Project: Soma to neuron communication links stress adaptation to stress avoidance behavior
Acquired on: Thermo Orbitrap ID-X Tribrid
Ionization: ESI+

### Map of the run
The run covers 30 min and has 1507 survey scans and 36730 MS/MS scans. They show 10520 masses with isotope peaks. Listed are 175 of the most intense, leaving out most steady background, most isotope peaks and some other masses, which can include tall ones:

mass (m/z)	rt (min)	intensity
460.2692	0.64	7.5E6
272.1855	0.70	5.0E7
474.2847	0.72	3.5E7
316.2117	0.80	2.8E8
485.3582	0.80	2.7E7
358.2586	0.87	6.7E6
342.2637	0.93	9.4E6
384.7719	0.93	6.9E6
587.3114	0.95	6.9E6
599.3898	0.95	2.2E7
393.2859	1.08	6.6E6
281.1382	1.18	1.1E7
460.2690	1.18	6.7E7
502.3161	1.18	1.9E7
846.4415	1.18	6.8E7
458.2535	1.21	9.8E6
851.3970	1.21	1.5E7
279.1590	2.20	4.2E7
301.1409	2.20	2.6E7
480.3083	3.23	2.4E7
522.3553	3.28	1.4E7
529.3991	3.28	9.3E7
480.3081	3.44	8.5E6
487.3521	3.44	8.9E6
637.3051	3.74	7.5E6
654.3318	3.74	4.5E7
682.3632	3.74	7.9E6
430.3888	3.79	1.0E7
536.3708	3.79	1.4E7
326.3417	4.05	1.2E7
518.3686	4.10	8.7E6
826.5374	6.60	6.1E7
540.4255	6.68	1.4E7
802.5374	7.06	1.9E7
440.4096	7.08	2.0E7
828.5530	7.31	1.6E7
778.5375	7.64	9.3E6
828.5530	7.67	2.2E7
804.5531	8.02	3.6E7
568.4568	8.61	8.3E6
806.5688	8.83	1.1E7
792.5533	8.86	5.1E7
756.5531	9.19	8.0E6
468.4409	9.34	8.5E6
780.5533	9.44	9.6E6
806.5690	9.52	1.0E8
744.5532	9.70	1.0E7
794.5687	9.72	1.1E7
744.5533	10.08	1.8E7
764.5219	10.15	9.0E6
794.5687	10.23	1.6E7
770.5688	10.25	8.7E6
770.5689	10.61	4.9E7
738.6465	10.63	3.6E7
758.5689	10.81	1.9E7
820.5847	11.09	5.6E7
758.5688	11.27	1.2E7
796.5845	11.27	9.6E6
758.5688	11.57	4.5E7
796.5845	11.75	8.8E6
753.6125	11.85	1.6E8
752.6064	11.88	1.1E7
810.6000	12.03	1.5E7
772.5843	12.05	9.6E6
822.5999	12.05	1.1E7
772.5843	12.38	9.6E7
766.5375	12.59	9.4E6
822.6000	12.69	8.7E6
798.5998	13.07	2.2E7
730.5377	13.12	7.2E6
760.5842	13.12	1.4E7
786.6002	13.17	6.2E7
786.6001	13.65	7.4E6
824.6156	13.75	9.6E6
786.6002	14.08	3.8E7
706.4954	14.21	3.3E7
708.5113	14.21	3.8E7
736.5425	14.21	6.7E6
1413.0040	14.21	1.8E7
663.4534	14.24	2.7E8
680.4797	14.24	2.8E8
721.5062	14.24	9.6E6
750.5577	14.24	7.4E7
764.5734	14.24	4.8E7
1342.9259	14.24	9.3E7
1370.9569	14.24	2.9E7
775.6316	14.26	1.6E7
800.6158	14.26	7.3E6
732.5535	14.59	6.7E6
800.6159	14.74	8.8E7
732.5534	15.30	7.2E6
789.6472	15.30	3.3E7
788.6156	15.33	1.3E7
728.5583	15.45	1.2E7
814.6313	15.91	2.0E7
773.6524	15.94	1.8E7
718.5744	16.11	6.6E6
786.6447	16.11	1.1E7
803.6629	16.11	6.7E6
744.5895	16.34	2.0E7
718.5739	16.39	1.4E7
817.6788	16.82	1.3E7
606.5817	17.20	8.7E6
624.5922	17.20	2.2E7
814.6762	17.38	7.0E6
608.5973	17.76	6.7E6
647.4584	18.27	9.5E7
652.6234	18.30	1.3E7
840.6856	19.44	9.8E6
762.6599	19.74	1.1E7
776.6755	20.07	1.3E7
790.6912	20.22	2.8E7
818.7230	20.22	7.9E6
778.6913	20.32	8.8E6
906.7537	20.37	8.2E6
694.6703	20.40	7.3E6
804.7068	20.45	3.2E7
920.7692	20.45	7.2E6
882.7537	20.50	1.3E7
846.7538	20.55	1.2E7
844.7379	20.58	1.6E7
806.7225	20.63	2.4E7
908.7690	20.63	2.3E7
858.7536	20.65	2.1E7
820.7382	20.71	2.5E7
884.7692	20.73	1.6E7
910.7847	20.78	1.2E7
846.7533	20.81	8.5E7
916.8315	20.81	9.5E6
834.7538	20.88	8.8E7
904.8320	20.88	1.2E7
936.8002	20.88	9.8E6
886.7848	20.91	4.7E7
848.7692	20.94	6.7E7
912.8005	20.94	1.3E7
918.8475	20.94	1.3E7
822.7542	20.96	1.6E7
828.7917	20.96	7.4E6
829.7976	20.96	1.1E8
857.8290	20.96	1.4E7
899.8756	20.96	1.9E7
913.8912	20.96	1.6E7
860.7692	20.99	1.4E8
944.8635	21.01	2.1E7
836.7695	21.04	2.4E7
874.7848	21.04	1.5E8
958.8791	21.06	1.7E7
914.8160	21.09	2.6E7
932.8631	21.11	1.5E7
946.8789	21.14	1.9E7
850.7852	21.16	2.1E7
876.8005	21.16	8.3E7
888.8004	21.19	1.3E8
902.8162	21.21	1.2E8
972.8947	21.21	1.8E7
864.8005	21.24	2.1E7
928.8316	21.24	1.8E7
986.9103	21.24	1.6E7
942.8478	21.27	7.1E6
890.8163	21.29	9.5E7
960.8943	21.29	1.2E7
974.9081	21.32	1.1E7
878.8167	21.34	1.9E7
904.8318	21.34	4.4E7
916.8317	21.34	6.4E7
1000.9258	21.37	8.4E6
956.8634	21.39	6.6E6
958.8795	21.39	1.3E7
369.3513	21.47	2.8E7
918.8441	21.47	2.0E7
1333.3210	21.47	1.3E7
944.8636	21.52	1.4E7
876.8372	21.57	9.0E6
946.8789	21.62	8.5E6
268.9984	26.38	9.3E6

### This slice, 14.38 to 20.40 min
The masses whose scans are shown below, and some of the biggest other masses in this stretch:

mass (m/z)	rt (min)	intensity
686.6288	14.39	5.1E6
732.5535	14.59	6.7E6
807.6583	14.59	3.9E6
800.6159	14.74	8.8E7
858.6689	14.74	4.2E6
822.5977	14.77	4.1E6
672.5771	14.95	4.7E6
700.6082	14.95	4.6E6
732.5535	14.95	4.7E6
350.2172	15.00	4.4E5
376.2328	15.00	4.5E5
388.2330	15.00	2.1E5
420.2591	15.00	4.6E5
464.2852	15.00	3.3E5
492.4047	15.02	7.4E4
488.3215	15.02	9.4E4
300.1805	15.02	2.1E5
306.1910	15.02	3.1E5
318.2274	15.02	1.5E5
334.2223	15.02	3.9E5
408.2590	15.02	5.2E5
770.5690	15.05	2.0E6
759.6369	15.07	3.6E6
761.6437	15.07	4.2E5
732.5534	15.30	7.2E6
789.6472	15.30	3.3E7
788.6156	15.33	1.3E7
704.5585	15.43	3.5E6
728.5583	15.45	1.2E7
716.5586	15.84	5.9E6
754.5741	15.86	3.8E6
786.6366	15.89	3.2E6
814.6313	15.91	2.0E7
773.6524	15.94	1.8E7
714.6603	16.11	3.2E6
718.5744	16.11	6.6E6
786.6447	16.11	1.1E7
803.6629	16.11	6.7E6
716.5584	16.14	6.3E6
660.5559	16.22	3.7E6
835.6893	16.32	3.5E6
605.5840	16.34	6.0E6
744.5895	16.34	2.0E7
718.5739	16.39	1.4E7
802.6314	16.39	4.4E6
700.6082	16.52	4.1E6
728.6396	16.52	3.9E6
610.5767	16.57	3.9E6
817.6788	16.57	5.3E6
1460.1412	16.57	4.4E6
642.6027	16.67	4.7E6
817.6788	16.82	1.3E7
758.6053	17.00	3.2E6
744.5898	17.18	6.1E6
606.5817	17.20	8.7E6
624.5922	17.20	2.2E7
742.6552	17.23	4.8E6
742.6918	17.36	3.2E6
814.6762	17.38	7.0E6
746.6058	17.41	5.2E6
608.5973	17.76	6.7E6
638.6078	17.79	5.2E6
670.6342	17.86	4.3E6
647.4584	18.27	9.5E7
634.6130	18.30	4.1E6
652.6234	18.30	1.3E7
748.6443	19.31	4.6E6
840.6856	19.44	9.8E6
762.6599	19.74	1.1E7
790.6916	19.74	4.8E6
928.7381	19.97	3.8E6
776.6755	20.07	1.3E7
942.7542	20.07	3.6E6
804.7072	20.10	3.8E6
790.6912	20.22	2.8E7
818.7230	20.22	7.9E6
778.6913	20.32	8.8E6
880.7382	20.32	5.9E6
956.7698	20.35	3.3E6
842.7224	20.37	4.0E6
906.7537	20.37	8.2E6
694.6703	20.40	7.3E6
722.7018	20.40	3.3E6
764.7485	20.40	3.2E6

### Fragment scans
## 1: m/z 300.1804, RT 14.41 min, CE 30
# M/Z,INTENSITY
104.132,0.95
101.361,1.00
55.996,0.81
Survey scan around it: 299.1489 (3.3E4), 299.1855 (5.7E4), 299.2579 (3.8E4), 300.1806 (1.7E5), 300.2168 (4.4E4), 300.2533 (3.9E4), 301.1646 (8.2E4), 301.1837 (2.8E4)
Tentative composition C15H26NO5+. This ion alone may not settle the call. Much of the strong signal is not assigned to this ion.

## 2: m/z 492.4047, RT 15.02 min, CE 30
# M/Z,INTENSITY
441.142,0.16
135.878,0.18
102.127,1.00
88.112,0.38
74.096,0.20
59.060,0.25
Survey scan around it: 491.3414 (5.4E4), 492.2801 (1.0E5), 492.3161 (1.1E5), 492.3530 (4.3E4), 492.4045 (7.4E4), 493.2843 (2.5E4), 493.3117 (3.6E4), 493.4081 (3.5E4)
Tentative composition C30H54NO4+. (p = 0.80) The spectrum may be mixed.

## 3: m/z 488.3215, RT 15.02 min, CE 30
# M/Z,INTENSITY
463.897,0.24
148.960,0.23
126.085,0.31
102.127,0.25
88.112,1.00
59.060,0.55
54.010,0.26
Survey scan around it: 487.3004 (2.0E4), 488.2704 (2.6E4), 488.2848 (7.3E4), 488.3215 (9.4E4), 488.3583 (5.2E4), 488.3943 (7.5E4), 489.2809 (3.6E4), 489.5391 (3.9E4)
Fragments with one fitting formula: 102.127 C6H16N+, 88.112 C5H14N+, 59.060 C2H7N2+. No formula scored well. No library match. The spectrum may be mixed.

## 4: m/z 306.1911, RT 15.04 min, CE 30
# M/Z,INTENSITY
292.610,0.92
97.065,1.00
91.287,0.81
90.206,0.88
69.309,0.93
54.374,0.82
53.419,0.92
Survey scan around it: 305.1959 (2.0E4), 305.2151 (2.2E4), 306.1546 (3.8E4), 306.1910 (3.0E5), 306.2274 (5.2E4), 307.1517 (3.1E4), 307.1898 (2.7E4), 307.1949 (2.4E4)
Tentative composition C14H28NO6+. A better scan would help confirm this. Much of the strong signal is not assigned to this ion.

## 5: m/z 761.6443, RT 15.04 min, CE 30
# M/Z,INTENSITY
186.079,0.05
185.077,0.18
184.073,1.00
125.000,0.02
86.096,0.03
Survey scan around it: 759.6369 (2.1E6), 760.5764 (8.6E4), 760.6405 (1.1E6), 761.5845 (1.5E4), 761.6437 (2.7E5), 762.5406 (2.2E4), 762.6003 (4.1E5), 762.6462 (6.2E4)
Lipid SM 38:1;O2 (C43H87N2O6P, [M+H]+); chains and positions are not fixed. The selected precursor is its M+2 isotope peak. (p = 0.90)

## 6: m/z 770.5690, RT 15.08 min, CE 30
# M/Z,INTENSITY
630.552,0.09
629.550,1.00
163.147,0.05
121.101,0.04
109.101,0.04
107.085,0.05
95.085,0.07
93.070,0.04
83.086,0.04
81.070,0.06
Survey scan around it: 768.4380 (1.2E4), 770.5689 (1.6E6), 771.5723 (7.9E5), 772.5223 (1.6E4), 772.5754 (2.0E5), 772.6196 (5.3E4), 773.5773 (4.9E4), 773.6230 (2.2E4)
PE 38:3, C43H80NO8P, [M+H]+; phosphatidylethanolamine by its class-specific fragments.
Annotated peaks:
  629.550: C41H73O4+
  163.147: C12H19+
  121.101: C9H13+
  109.101: C8H13+
  107.085: C8H11+
  95.085: C7H11+
  93.070: C7H9+
  81.070: C6H9+

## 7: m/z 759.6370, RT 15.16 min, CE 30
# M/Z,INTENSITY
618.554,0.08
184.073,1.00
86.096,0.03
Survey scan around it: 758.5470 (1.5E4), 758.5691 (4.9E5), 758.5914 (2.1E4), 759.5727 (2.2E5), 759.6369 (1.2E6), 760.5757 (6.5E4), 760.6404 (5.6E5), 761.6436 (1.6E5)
Lipid SM 38:1;O2 (C43H87N2O6P, [M+H]+); chains and positions are not fixed. (p = 1.00).
Annotated peaks:
  184.073: C5H15NO4P+

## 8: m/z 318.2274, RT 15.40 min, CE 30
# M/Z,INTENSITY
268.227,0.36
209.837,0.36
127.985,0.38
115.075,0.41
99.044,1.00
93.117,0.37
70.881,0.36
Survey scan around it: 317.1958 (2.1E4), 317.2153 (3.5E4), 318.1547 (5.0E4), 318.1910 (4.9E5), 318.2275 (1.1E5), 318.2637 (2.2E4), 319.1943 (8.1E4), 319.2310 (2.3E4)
Tentative composition C16H32NO5+. A better scan would help confirm this. The spectrum may be mixed.

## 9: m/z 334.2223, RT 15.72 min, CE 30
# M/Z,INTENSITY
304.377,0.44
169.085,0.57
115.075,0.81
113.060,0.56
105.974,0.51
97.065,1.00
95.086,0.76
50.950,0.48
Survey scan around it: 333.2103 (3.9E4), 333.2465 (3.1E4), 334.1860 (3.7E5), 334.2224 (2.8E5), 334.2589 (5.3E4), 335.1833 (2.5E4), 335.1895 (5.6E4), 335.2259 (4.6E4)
Tentative composition C16H32NO6+. (p = 0.80) The spectrum may be mixed.
Annotated peaks:
  169.085: C9H13O3+
  115.075: C6H11O2+
  113.060: C6H9O2+
  97.065: C6H9O+
  95.086: C7H11+

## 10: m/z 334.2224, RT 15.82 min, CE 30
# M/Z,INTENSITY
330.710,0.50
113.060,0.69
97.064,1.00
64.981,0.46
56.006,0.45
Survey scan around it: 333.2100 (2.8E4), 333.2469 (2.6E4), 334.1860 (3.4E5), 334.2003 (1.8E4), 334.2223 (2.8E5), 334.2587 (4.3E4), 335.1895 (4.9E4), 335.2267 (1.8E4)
Composition C16H32NO6+; not identified further. A better scan would help confirm this. (p = 0.93) The spectrum may be mixed.
Annotated peaks:
  113.060: C6H9O2+
  97.064: C6H9O+

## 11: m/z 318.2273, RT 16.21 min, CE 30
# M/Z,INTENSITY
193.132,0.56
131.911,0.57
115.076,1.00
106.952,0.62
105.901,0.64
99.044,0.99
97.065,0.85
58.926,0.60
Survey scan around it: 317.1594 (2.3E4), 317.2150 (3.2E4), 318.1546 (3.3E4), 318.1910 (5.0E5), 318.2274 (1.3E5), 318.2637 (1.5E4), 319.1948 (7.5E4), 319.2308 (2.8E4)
Tentative composition C16H32NO5+. A better scan would help confirm this. The spectrum may be mixed.

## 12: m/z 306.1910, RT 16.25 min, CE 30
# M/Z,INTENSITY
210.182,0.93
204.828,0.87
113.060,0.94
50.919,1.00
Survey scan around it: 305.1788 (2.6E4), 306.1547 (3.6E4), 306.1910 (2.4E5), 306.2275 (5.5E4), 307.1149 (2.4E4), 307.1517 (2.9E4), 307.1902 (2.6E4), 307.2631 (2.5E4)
Tentative composition C14H28NO6+. This ion alone may not settle the call.

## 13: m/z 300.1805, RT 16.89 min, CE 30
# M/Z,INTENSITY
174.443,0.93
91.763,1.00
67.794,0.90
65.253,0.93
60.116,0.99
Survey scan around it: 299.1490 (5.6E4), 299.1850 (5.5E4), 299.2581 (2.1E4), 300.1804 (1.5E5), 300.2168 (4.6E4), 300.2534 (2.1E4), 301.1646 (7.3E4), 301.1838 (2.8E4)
Tentative composition C15H26NO5+. This ion alone may not settle the call. Much of the strong signal is not assigned to this ion.

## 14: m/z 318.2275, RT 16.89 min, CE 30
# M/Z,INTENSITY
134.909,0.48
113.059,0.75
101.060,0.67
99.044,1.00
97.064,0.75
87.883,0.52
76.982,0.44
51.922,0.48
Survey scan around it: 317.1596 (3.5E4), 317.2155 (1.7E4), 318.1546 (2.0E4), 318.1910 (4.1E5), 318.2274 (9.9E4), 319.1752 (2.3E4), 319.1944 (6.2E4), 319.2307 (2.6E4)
Tentative composition C16H32NO5+. A better scan would help confirm this. (p = 0.85) The spectrum may be mixed.
Annotated peaks:
  113.059: C6H9O2+
  101.060: C5H9O2+
  99.044: C5H7O2+
  97.064: C6H9O+

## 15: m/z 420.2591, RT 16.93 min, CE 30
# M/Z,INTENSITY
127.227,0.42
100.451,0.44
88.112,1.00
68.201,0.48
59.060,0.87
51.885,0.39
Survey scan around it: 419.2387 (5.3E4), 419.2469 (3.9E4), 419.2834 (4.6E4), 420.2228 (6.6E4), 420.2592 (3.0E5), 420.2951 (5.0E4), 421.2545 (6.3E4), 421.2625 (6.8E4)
Tentative composition C20H38NO8+. A better scan would help confirm this. Much of the strong signal is not assigned to this ion.

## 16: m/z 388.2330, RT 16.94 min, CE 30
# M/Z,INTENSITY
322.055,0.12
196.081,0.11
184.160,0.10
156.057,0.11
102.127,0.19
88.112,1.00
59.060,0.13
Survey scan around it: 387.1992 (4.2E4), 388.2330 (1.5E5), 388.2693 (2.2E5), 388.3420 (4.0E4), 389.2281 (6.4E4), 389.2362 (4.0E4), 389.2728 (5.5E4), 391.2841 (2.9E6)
Tentative composition C19H34NO7+. This ion alone may not settle the call. (p = 0.66) The spectrum may be mixed.
Annotated peaks:
  196.081: C6H14NO6+
  156.057: C11H8O+•
  102.127: C6H16N+
  88.112: C5H14N+

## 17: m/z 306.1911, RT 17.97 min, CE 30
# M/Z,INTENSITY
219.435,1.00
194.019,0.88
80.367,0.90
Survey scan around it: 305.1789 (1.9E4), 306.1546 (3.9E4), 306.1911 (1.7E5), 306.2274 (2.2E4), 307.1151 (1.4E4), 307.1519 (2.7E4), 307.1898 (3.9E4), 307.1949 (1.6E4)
Tentative composition C14H28NO6+. This ion alone may not settle the call. Much of the strong signal is not assigned to this ion.

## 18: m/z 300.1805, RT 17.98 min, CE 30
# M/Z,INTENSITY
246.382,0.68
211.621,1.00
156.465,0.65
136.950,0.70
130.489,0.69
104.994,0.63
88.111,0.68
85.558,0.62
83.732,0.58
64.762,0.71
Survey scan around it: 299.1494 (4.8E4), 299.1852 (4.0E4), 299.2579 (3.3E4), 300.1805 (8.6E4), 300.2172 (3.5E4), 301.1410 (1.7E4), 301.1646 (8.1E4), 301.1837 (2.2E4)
Tentative composition C15H26NO5+. A better scan would help confirm this. Much of the strong signal is not assigned to this ion.

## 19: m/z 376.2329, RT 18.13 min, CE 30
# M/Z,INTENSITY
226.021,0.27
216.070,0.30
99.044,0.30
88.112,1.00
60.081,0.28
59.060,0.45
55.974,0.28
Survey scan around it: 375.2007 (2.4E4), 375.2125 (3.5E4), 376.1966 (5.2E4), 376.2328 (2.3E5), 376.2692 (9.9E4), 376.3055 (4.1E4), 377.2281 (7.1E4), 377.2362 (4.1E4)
Tentative composition C18H34NO7+. This ion alone may not settle the call. (p = 0.64).
Annotated peaks:
  99.044: C5H7O2+
  88.112: C5H14N+
  60.081: C3H10N+

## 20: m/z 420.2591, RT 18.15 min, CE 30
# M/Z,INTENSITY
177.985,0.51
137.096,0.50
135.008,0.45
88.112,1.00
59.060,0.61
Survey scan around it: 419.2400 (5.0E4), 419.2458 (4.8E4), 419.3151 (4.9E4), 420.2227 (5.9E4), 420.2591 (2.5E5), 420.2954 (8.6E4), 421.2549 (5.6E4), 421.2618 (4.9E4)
Composition C20H38NO8+; not identified further. A better scan would help confirm this. (p = 0.93).
Annotated peaks:
  137.096: C9H13O+
  88.112: C5H14N+

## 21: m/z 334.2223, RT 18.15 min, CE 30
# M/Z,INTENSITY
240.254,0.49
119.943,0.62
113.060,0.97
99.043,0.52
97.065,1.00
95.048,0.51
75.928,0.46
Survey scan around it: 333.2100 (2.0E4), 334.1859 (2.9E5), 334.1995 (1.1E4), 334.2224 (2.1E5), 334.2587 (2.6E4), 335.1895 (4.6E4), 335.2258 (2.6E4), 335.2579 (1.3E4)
Tentative composition C16H32NO6+. (p = 0.77) The spectrum may be mixed.
Candidates for C16H31NO6 [M+H]+, with the chance of each:
  CNC1C(C)OC(OC2C(C)OC(OC)CC2OC)CC1OC, p=8%
  CCNC1C(C)OC(OC2C(C)OC(O)CC2OC)CC1OC, p=3%
  other, p=89%
Annotated peaks:
  113.060: C6H9O2+
  99.043: C5H7O2+
  97.065: C6H9O+
  95.048: C6H7O+

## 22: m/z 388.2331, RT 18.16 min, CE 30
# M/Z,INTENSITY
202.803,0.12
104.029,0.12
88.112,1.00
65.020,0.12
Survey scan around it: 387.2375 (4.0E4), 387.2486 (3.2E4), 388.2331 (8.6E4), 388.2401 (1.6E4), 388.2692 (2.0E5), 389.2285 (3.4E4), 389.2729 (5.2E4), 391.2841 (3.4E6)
Tentative composition C19H34NO7+. This ion alone may not settle the call. (p = 0.52) The spectrum may be mixed.
Annotated peaks:
  88.112: C5H14N+

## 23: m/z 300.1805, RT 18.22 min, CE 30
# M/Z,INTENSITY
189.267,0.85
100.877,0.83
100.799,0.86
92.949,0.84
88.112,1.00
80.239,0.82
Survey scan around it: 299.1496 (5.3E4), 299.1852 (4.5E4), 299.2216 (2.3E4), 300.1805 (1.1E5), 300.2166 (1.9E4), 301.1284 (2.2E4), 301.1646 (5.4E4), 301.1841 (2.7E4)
Tentative composition C15H26NO5+. Much of the strong signal is not assigned to this ion.

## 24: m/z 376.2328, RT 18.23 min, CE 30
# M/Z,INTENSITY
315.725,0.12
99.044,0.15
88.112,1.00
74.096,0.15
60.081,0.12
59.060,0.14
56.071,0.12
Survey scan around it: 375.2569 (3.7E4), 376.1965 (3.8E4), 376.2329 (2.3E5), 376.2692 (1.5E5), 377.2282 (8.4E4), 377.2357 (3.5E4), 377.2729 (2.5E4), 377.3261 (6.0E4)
Tentative composition C18H34NO7+. This ion alone may not settle the call. (p = 0.67).
Annotated peaks:
  99.044: C5H7O2+
  88.112: C5H14N+
  74.096: C4H12N+
  60.081: C3H10N+

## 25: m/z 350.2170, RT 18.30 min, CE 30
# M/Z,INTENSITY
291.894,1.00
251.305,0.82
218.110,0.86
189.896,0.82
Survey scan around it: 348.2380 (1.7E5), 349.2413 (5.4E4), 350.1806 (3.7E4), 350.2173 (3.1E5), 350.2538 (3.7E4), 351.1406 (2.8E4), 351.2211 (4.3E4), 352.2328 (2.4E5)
Composition C16H32NO7+; not identified further. A better scan would help confirm this. Much of the strong signal is not assigned to this ion.

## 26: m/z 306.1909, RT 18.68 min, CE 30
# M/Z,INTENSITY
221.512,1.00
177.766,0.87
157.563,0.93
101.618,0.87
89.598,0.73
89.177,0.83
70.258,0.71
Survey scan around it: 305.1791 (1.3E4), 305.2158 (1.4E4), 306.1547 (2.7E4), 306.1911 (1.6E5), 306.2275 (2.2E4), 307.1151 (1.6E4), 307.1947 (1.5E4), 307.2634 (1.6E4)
Tentative composition C14H28NO6+. A better scan would help confirm this. Much of the strong signal is not assigned to this ion.

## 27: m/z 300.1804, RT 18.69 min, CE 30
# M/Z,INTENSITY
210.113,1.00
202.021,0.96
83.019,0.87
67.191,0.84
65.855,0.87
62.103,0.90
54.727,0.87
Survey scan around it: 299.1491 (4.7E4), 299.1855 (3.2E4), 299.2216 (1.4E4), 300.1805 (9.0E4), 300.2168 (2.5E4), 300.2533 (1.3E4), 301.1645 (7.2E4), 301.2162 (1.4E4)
Tentative composition C15H26NO5+. This ion alone may not settle the call. Much of the strong signal is not assigned to this ion.

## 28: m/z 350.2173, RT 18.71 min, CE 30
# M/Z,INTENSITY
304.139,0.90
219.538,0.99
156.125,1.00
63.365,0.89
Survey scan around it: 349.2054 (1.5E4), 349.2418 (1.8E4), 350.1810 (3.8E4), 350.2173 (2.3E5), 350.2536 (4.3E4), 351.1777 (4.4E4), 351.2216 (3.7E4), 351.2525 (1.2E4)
Composition C16H32NO7+; not identified further. A better scan would help confirm this. Much of the strong signal is not assigned to this ion.

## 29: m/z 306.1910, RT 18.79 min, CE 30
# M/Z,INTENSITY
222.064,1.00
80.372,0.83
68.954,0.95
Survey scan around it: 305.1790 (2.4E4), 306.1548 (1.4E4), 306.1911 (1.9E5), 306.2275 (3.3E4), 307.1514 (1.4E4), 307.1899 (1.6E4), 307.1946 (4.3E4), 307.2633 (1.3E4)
Tentative composition C14H28NO6+. A better scan would help confirm this. Much of the strong signal is not assigned to this ion.

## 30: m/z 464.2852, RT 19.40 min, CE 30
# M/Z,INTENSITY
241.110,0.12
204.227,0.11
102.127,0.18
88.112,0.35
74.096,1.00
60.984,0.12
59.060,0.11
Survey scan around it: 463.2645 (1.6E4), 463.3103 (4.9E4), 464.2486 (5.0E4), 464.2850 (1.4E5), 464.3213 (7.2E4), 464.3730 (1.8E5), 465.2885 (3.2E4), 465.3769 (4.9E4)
Tentative composition C22H42NO9+. This ion alone may not settle the call. (p = 0.64) The spectrum may be mixed.
Annotated peaks:
  241.110: C15H15NO2+•
  102.127: C6H16N+
  88.112: C5H14N+
  74.096: C4H12N+

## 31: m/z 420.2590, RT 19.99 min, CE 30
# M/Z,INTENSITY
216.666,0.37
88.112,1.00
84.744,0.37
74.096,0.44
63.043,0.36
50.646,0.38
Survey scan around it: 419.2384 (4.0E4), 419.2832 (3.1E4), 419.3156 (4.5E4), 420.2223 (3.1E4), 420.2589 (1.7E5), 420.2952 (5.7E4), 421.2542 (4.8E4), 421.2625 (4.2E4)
Tentative composition C20H38NO8+. A better scan would help confirm this.

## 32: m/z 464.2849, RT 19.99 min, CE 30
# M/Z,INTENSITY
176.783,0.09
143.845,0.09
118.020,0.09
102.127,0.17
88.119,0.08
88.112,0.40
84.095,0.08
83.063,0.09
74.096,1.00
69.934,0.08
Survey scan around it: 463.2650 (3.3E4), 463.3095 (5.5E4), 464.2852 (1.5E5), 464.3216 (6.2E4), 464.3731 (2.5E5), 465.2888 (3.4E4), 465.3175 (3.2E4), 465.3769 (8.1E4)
Fragments with one fitting formula: 102.127 C6H16N+, 88.112 C5H14N+, 74.096 C4H12N+. Candidate ion formulas, none certain: C22H42NO9+ 0.68. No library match. The spectrum may be mixed.

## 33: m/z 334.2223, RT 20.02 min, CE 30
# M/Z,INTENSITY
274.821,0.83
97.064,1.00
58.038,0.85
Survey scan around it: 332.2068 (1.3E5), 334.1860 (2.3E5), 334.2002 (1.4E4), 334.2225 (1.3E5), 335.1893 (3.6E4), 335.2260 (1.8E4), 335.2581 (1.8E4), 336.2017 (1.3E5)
Tentative composition C16H32NO6+. A better scan would help confirm this. The spectrum may be mixed.

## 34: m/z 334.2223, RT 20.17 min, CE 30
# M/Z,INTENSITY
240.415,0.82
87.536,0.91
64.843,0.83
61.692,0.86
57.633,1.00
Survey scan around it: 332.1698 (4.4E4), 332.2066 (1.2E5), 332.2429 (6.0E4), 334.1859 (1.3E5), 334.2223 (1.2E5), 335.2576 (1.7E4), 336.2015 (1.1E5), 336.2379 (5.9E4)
Tentative composition C16H32NO6+. A better scan would help confirm this. Much of the strong signal is not assigned to this ion. The spectrum may be mixed.

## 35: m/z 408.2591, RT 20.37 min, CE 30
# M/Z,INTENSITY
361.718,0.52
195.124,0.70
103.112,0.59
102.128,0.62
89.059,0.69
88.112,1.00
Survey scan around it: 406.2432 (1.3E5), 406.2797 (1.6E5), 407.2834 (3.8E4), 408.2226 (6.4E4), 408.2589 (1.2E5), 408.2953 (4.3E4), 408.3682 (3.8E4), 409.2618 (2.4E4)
Tentative composition C19H38NO8+. (p = 0.66) The spectrum may be mixed.
Annotated peaks:
  195.124: C11H17NO2+•
  103.112: C6H15O+
  102.128: C6H16N+
  89.059: C4H9O2+
  88.112: C5H14N+

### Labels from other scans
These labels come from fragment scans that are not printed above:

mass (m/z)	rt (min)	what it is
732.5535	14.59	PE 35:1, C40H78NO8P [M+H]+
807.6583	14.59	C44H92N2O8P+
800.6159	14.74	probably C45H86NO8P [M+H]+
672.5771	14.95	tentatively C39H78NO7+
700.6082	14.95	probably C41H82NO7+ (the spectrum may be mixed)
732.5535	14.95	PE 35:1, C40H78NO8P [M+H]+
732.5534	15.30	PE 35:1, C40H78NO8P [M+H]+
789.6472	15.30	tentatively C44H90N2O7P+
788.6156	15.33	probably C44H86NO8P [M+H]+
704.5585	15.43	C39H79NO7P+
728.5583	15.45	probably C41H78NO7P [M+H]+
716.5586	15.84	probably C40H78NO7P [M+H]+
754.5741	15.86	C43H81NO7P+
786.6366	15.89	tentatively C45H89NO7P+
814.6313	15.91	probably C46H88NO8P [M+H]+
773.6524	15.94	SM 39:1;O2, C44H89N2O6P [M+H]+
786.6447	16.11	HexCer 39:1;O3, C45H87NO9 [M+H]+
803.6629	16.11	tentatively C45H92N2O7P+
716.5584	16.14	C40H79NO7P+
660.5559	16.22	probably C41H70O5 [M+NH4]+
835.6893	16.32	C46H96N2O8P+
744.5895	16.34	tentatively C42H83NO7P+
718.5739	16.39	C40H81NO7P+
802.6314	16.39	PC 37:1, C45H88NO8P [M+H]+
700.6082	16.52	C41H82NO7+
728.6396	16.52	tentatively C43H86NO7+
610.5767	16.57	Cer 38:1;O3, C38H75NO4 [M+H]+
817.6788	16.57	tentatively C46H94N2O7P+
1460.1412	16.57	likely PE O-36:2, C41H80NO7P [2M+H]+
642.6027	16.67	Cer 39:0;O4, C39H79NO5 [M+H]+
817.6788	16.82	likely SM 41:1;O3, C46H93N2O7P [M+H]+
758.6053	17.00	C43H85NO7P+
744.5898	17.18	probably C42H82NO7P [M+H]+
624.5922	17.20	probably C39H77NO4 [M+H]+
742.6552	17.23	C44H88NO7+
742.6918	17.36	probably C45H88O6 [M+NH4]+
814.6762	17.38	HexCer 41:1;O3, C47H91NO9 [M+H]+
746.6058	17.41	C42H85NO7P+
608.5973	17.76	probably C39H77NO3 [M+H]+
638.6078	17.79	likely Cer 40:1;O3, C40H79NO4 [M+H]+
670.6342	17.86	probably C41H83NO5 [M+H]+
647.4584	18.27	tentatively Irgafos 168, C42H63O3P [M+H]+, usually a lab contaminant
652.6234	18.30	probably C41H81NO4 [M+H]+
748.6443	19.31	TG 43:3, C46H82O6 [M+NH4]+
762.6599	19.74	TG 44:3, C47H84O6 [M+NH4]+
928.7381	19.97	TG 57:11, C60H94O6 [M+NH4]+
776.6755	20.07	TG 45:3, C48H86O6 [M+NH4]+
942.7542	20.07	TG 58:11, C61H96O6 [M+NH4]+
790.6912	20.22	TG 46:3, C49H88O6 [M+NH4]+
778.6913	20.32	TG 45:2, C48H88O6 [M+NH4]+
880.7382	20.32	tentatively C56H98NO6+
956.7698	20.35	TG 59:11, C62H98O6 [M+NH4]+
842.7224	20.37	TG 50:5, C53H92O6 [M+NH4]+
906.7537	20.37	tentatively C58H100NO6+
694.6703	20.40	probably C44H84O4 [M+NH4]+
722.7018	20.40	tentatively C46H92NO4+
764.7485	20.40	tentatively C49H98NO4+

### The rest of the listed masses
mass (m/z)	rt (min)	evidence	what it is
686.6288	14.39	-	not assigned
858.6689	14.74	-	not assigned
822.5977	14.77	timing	probably [M+Na]+ of the molecule that gives 800.6159 (C45H86NO8P)
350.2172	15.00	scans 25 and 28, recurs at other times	probably C16H32NO7+ (the spectrum may be mixed) (perhaps background, or a peak's tail)
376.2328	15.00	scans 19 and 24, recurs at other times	tentatively C18H34NO7+ (perhaps background, or a peak's tail)
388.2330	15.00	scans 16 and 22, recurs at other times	tentatively C19H34NO7+ (the spectrum may be mixed) (perhaps background, or a peak's tail)
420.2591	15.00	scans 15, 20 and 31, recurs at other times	tentatively C20H38NO8+ (the spectrum may be mixed) (perhaps background, or a peak's tail)
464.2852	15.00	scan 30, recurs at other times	tentatively C22H42NO9+ (the spectrum may be mixed) (perhaps background, or a peak's tail)
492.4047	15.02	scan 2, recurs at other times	tentatively C30H54NO4+ (the spectrum may be mixed) (perhaps background, or a peak's tail)
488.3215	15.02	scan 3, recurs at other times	not assigned (perhaps background, or a peak's tail)
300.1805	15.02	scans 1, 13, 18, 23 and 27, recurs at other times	tentatively C15H26NO5+ (the spectrum may be mixed) (perhaps background, or a peak's tail)
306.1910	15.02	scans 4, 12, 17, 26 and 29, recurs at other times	tentatively C14H28NO6+ (the spectrum may be mixed) (perhaps background, or a peak's tail)
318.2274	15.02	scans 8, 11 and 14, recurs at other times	tentatively C16H32NO5+ (the spectrum may be mixed) (perhaps background, or a peak's tail)
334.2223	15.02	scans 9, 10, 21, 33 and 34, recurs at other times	tentatively C16H32NO6+ (the spectrum may be mixed) (perhaps background, or a peak's tail)
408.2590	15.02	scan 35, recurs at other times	tentatively C19H38NO8+ (the spectrum may be mixed) (perhaps background, or a peak's tail)
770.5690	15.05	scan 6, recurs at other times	PE 38:3, C43H80NO8P [M+H]+ (perhaps background, or a peak's tail)
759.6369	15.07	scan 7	SM 38:1;O2, C43H87N2O6P [M+H]+
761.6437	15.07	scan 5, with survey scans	probably an isotope peak of 759.6369
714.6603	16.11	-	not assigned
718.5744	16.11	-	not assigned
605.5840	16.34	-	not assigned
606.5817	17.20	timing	probably [M+H-H2O]+ of the molecule that gives 624.5922 (C39H77NO4)
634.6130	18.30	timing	probably [M+H-H2O]+ of the molecule that gives 652.6234 (C41H81NO4)
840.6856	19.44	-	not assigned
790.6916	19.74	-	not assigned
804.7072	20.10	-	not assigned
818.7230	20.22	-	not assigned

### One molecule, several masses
- At 14.74 min, 2 masses probably come from one molecule, C45H86NO8P: 800.6159 [M+H]+ and 822.5977 [M+Na]+.
- At 17.20 min, 2 masses probably come from one molecule, C39H77NO4: 624.5922 [M+H]+ and 606.5817 [M+H-H2O]+.
- At 18.30 min, 2 masses probably come from one molecule, C41H81NO4: 652.6234 [M+H]+ and 634.6130 [M+H-H2O]+.